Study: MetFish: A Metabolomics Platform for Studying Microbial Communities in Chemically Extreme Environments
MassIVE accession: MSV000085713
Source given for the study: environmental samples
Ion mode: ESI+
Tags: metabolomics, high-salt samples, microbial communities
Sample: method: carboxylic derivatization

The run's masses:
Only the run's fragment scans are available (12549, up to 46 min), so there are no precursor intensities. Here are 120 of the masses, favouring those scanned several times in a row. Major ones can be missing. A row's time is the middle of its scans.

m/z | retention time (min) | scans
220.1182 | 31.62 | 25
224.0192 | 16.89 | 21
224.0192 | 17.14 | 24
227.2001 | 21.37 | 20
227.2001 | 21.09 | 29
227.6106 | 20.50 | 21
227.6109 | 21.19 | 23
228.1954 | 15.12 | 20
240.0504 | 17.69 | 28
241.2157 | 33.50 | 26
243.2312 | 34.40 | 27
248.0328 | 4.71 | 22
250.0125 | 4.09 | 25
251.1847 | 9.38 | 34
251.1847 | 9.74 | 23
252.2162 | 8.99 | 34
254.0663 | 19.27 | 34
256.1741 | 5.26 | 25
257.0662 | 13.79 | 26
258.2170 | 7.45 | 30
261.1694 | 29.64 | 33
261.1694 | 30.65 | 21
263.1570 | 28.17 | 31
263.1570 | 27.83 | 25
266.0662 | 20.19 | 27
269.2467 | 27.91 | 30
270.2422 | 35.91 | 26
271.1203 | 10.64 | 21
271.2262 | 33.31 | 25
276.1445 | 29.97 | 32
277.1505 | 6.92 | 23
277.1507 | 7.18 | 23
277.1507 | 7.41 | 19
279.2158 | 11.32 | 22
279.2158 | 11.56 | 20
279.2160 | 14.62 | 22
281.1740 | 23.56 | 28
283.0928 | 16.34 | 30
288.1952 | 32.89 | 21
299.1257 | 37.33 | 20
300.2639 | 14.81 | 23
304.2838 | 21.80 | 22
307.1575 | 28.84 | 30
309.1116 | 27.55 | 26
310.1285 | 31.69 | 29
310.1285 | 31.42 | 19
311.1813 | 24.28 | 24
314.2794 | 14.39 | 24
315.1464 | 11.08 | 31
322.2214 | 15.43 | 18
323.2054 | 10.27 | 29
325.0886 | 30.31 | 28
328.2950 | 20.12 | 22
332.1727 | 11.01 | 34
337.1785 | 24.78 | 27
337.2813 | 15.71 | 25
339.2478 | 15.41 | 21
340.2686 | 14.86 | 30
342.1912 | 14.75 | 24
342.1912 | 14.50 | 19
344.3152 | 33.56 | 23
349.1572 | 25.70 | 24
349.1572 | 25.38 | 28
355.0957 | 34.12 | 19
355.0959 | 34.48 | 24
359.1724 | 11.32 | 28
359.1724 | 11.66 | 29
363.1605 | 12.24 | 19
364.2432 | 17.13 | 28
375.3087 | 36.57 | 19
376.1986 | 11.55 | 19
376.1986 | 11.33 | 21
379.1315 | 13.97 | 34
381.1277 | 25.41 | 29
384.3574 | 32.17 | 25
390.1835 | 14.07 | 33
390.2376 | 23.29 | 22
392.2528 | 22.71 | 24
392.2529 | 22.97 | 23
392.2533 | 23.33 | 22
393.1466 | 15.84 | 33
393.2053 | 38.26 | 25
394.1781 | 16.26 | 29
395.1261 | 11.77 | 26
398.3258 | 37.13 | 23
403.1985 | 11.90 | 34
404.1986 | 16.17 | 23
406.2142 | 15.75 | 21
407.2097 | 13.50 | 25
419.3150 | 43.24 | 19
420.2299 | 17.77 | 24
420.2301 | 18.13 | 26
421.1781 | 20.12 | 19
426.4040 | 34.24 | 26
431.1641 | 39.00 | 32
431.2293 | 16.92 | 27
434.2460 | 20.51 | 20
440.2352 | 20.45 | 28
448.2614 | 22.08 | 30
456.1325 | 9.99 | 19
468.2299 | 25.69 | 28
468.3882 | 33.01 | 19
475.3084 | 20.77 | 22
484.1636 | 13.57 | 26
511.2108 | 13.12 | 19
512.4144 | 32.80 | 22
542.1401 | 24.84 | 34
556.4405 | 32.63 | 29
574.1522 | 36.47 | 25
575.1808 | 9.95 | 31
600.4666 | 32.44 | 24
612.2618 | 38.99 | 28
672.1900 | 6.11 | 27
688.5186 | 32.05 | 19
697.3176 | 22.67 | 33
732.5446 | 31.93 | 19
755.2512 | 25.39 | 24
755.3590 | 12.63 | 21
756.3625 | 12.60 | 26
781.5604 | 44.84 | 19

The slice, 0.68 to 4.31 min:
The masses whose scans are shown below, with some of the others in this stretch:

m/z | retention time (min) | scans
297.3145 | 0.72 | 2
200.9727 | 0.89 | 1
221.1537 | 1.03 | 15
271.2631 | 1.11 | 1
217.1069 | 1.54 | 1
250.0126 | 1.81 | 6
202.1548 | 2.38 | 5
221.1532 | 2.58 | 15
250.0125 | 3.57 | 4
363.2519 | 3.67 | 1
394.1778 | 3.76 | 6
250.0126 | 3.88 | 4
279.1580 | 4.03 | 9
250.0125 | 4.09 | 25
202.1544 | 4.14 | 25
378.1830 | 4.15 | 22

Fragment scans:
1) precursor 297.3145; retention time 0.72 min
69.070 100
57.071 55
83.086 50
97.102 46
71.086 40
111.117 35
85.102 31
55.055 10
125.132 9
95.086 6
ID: Peaks explained: 111.117 C8H15+, 97.102 C7H13+, 83.086 C6H11+, 71.086 C5H11+, 69.070 C5H9+, 57.071 C4H9+. Ion formula C20H41O+; adduct and structure open. Estimated probability 1.00.

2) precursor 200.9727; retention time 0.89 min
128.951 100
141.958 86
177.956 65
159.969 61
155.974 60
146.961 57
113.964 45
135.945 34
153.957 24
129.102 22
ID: Probably not a sample metabolite as such: iron adduct ion, FeC5H7NO4+. Estimated probability 0.95.

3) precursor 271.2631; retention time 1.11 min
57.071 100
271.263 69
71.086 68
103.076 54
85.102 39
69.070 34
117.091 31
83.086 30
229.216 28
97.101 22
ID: Ion C17H35O2+, likely [M+H]+ of C17H34O2; structure open. Estimated probability 0.97. Class: Fatty Acyls.
Ranked candidates for C17H34O2 [M+H]+:
  Methyl hexadecanoate, CCCCCCCCCCCCCCCC(=O)OC 0.38
  none of these 0.62

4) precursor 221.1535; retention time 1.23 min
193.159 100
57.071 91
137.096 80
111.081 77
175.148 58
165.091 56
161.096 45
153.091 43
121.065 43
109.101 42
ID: Ion formula C14H21O2+; adduct and structure open. Estimated probability 1.00.

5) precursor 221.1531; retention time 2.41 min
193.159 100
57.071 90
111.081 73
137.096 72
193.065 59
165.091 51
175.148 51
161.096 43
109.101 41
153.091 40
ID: Ion formula C14H21O2+; adduct and structure open. Estimated probability 1.00.

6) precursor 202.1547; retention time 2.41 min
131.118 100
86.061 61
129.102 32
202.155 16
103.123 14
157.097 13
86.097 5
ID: Mass differences fit C2H7N to 157.097. Fragments: 131.118 C6H15N2O+, 86.061 C4H8NO+. Ion C9H20N3O2+, likely [M+H]+ of C9H19N3O2; structure open. Estimated probability 0.75.
Ranked candidates for C9H19N3O2 [M+H]+:
  N-[3-(dimethylamino)propyl]-N-(ethylcarbamoyl)formamide, CCNC(=O)N(C=O)CCCN(C)C 0.25
  none of these 0.75

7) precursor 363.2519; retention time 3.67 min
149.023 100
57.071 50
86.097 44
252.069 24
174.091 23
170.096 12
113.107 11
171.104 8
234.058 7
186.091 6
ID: Small ions: 170.096 C12H12N+, 113.107 C6H13N2+, 86.097 C5H12N+, 57.071 C4H9+.

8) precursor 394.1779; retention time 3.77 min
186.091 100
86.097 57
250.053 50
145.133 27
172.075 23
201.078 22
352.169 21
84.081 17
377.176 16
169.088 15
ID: Mass differences fit C2H2O to 352.169. Small ions: 86.097 C5H12N+, 84.081 C5H10N+. Ranked ion formulas (unconfirmed): C19H28N3O4S+ 0.17.

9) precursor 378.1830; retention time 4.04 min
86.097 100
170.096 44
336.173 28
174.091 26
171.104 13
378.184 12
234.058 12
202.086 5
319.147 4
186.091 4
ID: Ion C19H28N3O3S+, likely [M+H]+ of C19H27N3O3S; structure open. Estimated probability 0.98. Class: Naphthalenes.
Ranked candidates for C19H27N3O3S [M+H]+:
  CC(=O)NCCCCCNS(=O)(=O)c1cccc2c(N(C)C)cccc12 (in silico) 0.21
  none of these 0.79

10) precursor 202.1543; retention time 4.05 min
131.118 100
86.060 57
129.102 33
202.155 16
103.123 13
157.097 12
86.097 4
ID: Fragment formulas: 131.118 C6H15N2O+, 86.060 C4H8NO+. Ion C9H20N3O2+, likely [M+H]+ of C9H19N3O2; structure open. Estimated probability 0.75.
Ranked candidates for C9H19N3O2 [M+H]+:
  N-[3-(dimethylamino)propyl]-N-(ethylcarbamoyl)formamide, CCNC(=O)N(C=O)CCCN(C)C 0.25
  none of these 0.75

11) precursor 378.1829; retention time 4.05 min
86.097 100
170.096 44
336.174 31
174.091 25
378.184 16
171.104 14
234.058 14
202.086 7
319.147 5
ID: Ion C19H28N3O3S+, likely [M+H]+ of C19H27N3O3S; structure open. Estimated probability 0.98.
Ranked candidates for C19H27N3O3S [M+H]+:
  CC(=O)NCCCCCNS(=O)(=O)c1cccc2c(N(C)C)cccc12 (in silico) 0.21
  none of these 0.79

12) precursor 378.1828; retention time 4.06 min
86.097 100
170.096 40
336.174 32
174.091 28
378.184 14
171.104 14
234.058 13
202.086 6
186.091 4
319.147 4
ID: Ion C19H28N3O3S+, likely [M+H]+ of C19H27N3O3S; structure open. Estimated probability 0.98. Class: Naphthalenes.
Ranked candidates for C19H27N3O3S [M+H]+:
  CC(=O)NCCCCCNS(=O)(=O)c1cccc2c(N(C)C)cccc12 (in silico) 0.21
  none of these 0.79

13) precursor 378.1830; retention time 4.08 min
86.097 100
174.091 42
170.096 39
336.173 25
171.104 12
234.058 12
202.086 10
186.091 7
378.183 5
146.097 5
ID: Ion C19H28N3O3S+, likely [M+H]+ of C19H27N3O3S; structure open. Estimated probability 0.98. Class: Naphthalenes.
Ranked candidates for C19H27N3O3S [M+H]+:
  CC(=O)NCCCCCNS(=O)(=O)c1cccc2c(N(C)C)cccc12 (in silico) 0.21
  none of these 0.79

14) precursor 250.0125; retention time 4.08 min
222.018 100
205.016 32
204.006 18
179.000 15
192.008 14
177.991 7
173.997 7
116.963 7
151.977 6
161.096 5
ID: Formula C6H7N3O6S ([M+H]+), rings plus double bonds: 5. No structure assigned.

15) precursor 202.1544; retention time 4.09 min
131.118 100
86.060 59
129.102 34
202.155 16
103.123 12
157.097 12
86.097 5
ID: Ion C9H20N3O2+, likely [M+H]+ of C9H19N3O2; structure open. Estimated probability 0.75.
Ranked candidates for C9H19N3O2 [M+H]+:
  N-[3-(dimethylamino)propyl]-N-(ethylcarbamoyl)formamide, CCNC(=O)N(C=O)CCCN(C)C 0.25
  none of these 0.75

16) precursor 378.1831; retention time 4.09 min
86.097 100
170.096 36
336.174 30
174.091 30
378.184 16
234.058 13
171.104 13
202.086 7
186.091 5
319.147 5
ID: Ion C19H28N3O3S+, likely [M+H]+ of C19H27N3O3S; structure open. Estimated probability 0.98. Class: Naphthalenes.
Ranked candidates for C19H27N3O3S [M+H]+:
  CC(=O)NCCCCCNS(=O)(=O)c1cccc2c(N(C)C)cccc12 (in silico) 0.21
  none of these 0.79

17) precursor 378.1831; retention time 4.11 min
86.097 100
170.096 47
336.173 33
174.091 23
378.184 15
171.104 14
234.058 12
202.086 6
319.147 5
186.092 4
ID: Ion C19H28N3O3S+, likely [M+H]+ of C19H27N3O3S; structure open. Estimated probability 0.98.
Ranked candidates for C19H27N3O3S [M+H]+:
  CC(=O)NCCCCCNS(=O)(=O)c1cccc2c(N(C)C)cccc12 (in silico) 0.21
  none of these 0.79

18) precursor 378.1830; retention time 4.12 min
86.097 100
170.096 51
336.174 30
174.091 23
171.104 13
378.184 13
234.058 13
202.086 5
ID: Ion C19H28N3O3S+, likely [M+H]+ of C19H27N3O3S; structure open. Estimated probability 0.98.
Ranked candidates for C19H27N3O3S [M+H]+:
  CC(=O)NCCCCCNS(=O)(=O)c1cccc2c(N(C)C)cccc12 (in silico) 0.21
  none of these 0.79

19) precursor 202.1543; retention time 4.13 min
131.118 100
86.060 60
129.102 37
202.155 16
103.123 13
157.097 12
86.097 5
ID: Ion C9H20N3O2+, likely [M+H]+ of C9H19N3O2; structure open. Estimated probability 0.75.
Ranked candidates for C9H19N3O2 [M+H]+:
  N-[3-(dimethylamino)propyl]-N-(ethylcarbamoyl)formamide, CCNC(=O)N(C=O)CCCN(C)C 0.25
  none of these 0.75

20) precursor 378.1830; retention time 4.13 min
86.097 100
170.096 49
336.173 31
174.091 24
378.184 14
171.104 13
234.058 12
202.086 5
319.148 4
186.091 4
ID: Ion C19H28N3O3S+, likely [M+H]+ of C19H27N3O3S; structure open. Estimated probability 0.98. Class: Naphthalenes.
Ranked candidates for C19H27N3O3S [M+H]+:
  CC(=O)NCCCCCNS(=O)(=O)c1cccc2c(N(C)C)cccc12 (in silico) 0.21
  none of these 0.79

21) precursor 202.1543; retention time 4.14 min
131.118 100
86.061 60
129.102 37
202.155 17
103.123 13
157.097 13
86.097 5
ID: Ion C9H20N3O2+, likely [M+H]+ of C9H19N3O2; structure open. Estimated probability 0.75.
Ranked candidates for C9H19N3O2 [M+H]+:
  N-[3-(dimethylamino)propyl]-N-(ethylcarbamoyl)formamide, CCNC(=O)N(C=O)CCCN(C)C 0.25
  none of these 0.75

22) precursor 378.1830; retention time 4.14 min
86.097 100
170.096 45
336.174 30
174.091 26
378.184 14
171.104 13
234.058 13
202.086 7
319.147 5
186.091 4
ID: Peaks explained: 170.096 C12H12N+, 86.097 C5H12N+. Ion C19H28N3O3S+, likely [M+H]+ of C19H27N3O3S; structure open. Estimated probability 0.98.
Ranked candidates for C19H27N3O3S [M+H]+:
  CC(=O)NCCCCCNS(=O)(=O)c1cccc2c(N(C)C)cccc12 (in silico) 0.21
  none of these 0.79

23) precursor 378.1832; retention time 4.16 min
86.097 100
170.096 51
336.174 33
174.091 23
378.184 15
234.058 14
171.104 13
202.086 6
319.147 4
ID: Ion C19H28N3O3S+, likely [M+H]+ of C19H27N3O3S; structure open. Estimated probability 0.98. Class: Naphthalenes.
Ranked candidates for C19H27N3O3S [M+H]+:
  CC(=O)NCCCCCNS(=O)(=O)c1cccc2c(N(C)C)cccc12 (in silico) 0.21
  none of these 0.79

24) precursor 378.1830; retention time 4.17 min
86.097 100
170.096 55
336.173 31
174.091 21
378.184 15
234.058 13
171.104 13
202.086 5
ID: Ion C19H28N3O3S+, likely [M+H]+ of C19H27N3O3S; structure open. Estimated probability 0.98. Class: Naphthalenes.
Ranked candidates for C19H27N3O3S [M+H]+:
  CC(=O)NCCCCCNS(=O)(=O)c1cccc2c(N(C)C)cccc12 (in silico) 0.21
  none of these 0.79

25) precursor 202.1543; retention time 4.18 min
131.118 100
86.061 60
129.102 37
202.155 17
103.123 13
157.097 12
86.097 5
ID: Ion C9H20N3O2+, likely [M+H]+ of C9H19N3O2; structure open. Estimated probability 0.75.
Ranked candidates for C9H19N3O2 [M+H]+:
  N-[3-(dimethylamino)propyl]-N-(ethylcarbamoyl)formamide, CCNC(=O)N(C=O)CCCN(C)C 0.25
  none of these 0.75

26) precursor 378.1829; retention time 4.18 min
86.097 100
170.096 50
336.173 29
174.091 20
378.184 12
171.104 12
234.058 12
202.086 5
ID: Fragment formulas: 336.173 C17H26N3O2S+, 170.096 C12H12N+, 86.097 C5H12N+. Ion C19H28N3O3S+, likely [M+H]+ of C19H27N3O3S; structure open. Estimated probability 0.98.
Ranked candidates for C19H27N3O3S [M+H]+:
  CC(=O)NCCCCCNS(=O)(=O)c1cccc2c(N(C)C)cccc12 (in silico) 0.21
  none of these 0.79

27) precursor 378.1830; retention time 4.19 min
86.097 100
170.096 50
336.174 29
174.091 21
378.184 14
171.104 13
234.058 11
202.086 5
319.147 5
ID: Ion C19H28N3O3S+, likely [M+H]+ of C19H27N3O3S; structure open. Estimated probability 0.98. Class: Naphthalenes.
Ranked candidates for C19H27N3O3S [M+H]+:
  CC(=O)NCCCCCNS(=O)(=O)c1cccc2c(N(C)C)cccc12 (in silico) 0.21
  none of these 0.79

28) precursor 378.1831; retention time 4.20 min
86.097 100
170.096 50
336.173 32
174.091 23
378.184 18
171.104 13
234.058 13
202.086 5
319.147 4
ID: Fragment formulas: 336.173 C17H26N3O2S+, 319.147 C17H23N2O2S+, 202.086 C12H12NO2+, 174.091 C11H12NO+, 170.096 C12H12N+, 86.097 C5H12N+. Ion C19H28N3O3S+, likely [M+H]+ of C19H27N3O3S; structure open. Estimated probability 0.98. Class: Naphthalenes.
Ranked candidates for C19H27N3O3S [M+H]+:
  CC(=O)NCCCCCNS(=O)(=O)c1cccc2c(N(C)C)cccc12 (in silico) 0.21
  none of these 0.79

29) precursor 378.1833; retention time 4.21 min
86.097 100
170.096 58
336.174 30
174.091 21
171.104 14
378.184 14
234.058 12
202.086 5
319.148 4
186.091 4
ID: Peaks explained: 170.096 C12H12N+, 86.097 C5H12N+. Ion C19H28N3O3S+, likely [M+H]+ of C19H27N3O3S; structure open. Estimated probability 0.98. Class: Naphthalenes.
Ranked candidates for C19H27N3O3S [M+H]+:
  CC(=O)NCCCCCNS(=O)(=O)c1cccc2c(N(C)C)cccc12 (in silico) 0.21
  none of these 0.79

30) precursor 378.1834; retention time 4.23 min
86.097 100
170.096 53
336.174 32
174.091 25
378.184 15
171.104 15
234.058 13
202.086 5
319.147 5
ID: Ion C19H28N3O3S+, likely [M+H]+ of C19H27N3O3S; structure open. Estimated probability 0.98. Class: Naphthalenes.
Ranked candidates for C19H27N3O3S [M+H]+:
  CC(=O)NCCCCCNS(=O)(=O)c1cccc2c(N(C)C)cccc12 (in silico) 0.21
  none of these 0.79

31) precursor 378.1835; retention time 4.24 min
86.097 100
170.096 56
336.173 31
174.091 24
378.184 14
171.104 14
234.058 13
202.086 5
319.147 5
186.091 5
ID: Peaks explained: 336.173 C17H26N3O2S+, 170.096 C12H12N+, 86.097 C5H12N+. Ion C19H28N3O3S+, likely [M+H]+ of C19H27N3O3S; structure open. Estimated probability 0.98. Class: Naphthalenes.
Ranked candidates for C19H27N3O3S [M+H]+:
  CC(=O)NCCCCCNS(=O)(=O)c1cccc2c(N(C)C)cccc12 (in silico) 0.21
  none of these 0.79

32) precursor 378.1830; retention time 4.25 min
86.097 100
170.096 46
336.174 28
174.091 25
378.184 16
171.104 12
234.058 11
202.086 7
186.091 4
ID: Peaks explained: 336.174 C17H26N3O2S+, 202.086 C12H12NO2+, 186.091 C12H12NO+, 174.091 C11H12NO+, 170.096 C12H12N+, 86.097 C5H12N+. Ion C19H28N3O3S+, likely [M+H]+ of C19H27N3O3S; structure open. Estimated probability 0.98. Class: Naphthalenes.
Ranked candidates for C19H27N3O3S [M+H]+:
  CC(=O)NCCCCCNS(=O)(=O)c1cccc2c(N(C)C)cccc12 (in silico) 0.21
  none of these 0.79

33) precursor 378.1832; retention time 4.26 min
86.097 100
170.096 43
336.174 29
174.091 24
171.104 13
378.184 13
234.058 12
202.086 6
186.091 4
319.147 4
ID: Ion C19H28N3O3S+, likely [M+H]+ of C19H27N3O3S; structure open. Estimated probability 0.98. Class: Naphthalenes.
Ranked candidates for C19H27N3O3S [M+H]+:
  CC(=O)NCCCCCNS(=O)(=O)c1cccc2c(N(C)C)cccc12 (in silico) 0.21
  none of these 0.79

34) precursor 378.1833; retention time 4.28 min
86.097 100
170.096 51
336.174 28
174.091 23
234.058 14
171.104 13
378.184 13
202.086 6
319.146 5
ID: Ion C19H28N3O3S+, likely [M+H]+ of C19H27N3O3S; structure open. Estimated probability 0.98. Class: Naphthalenes.
Ranked candidates for C19H27N3O3S [M+H]+:
  CC(=O)NCCCCCNS(=O)(=O)c1cccc2c(N(C)C)cccc12 (in silico) 0.21
  none of these 0.79

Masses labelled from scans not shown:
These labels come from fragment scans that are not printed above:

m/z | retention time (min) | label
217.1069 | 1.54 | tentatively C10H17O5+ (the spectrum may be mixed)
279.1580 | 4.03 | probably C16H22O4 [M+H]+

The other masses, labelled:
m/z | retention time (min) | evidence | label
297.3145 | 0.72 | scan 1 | C20H41O+
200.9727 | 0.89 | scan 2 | probably an iron adduct ion
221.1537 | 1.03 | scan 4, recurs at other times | C14H21O2+ (perhaps background, or a peak's tail)
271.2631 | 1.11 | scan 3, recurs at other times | probably C17H34O2 [M+H]+ (perhaps background, or a peak's tail)
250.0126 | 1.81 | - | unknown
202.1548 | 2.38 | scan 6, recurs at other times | probably C9H19N3O2 [M+H]+ (perhaps background, or a peak's tail)
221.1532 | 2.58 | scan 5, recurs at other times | C14H21O2+ (perhaps background, or a peak's tail)
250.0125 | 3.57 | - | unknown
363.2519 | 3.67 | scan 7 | unknown
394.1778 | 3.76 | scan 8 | unknown
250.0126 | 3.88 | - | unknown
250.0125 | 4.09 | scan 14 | probably C6H7N3O6S [M+H]+
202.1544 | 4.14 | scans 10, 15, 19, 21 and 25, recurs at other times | probably C9H19N3O2 [M+H]+ (perhaps background, or a peak's tail)
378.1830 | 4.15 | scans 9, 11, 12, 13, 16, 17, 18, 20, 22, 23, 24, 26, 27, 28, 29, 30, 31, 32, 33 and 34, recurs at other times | probably C19H27N3O3S [M+H]+ (perhaps background, or a peak's tail)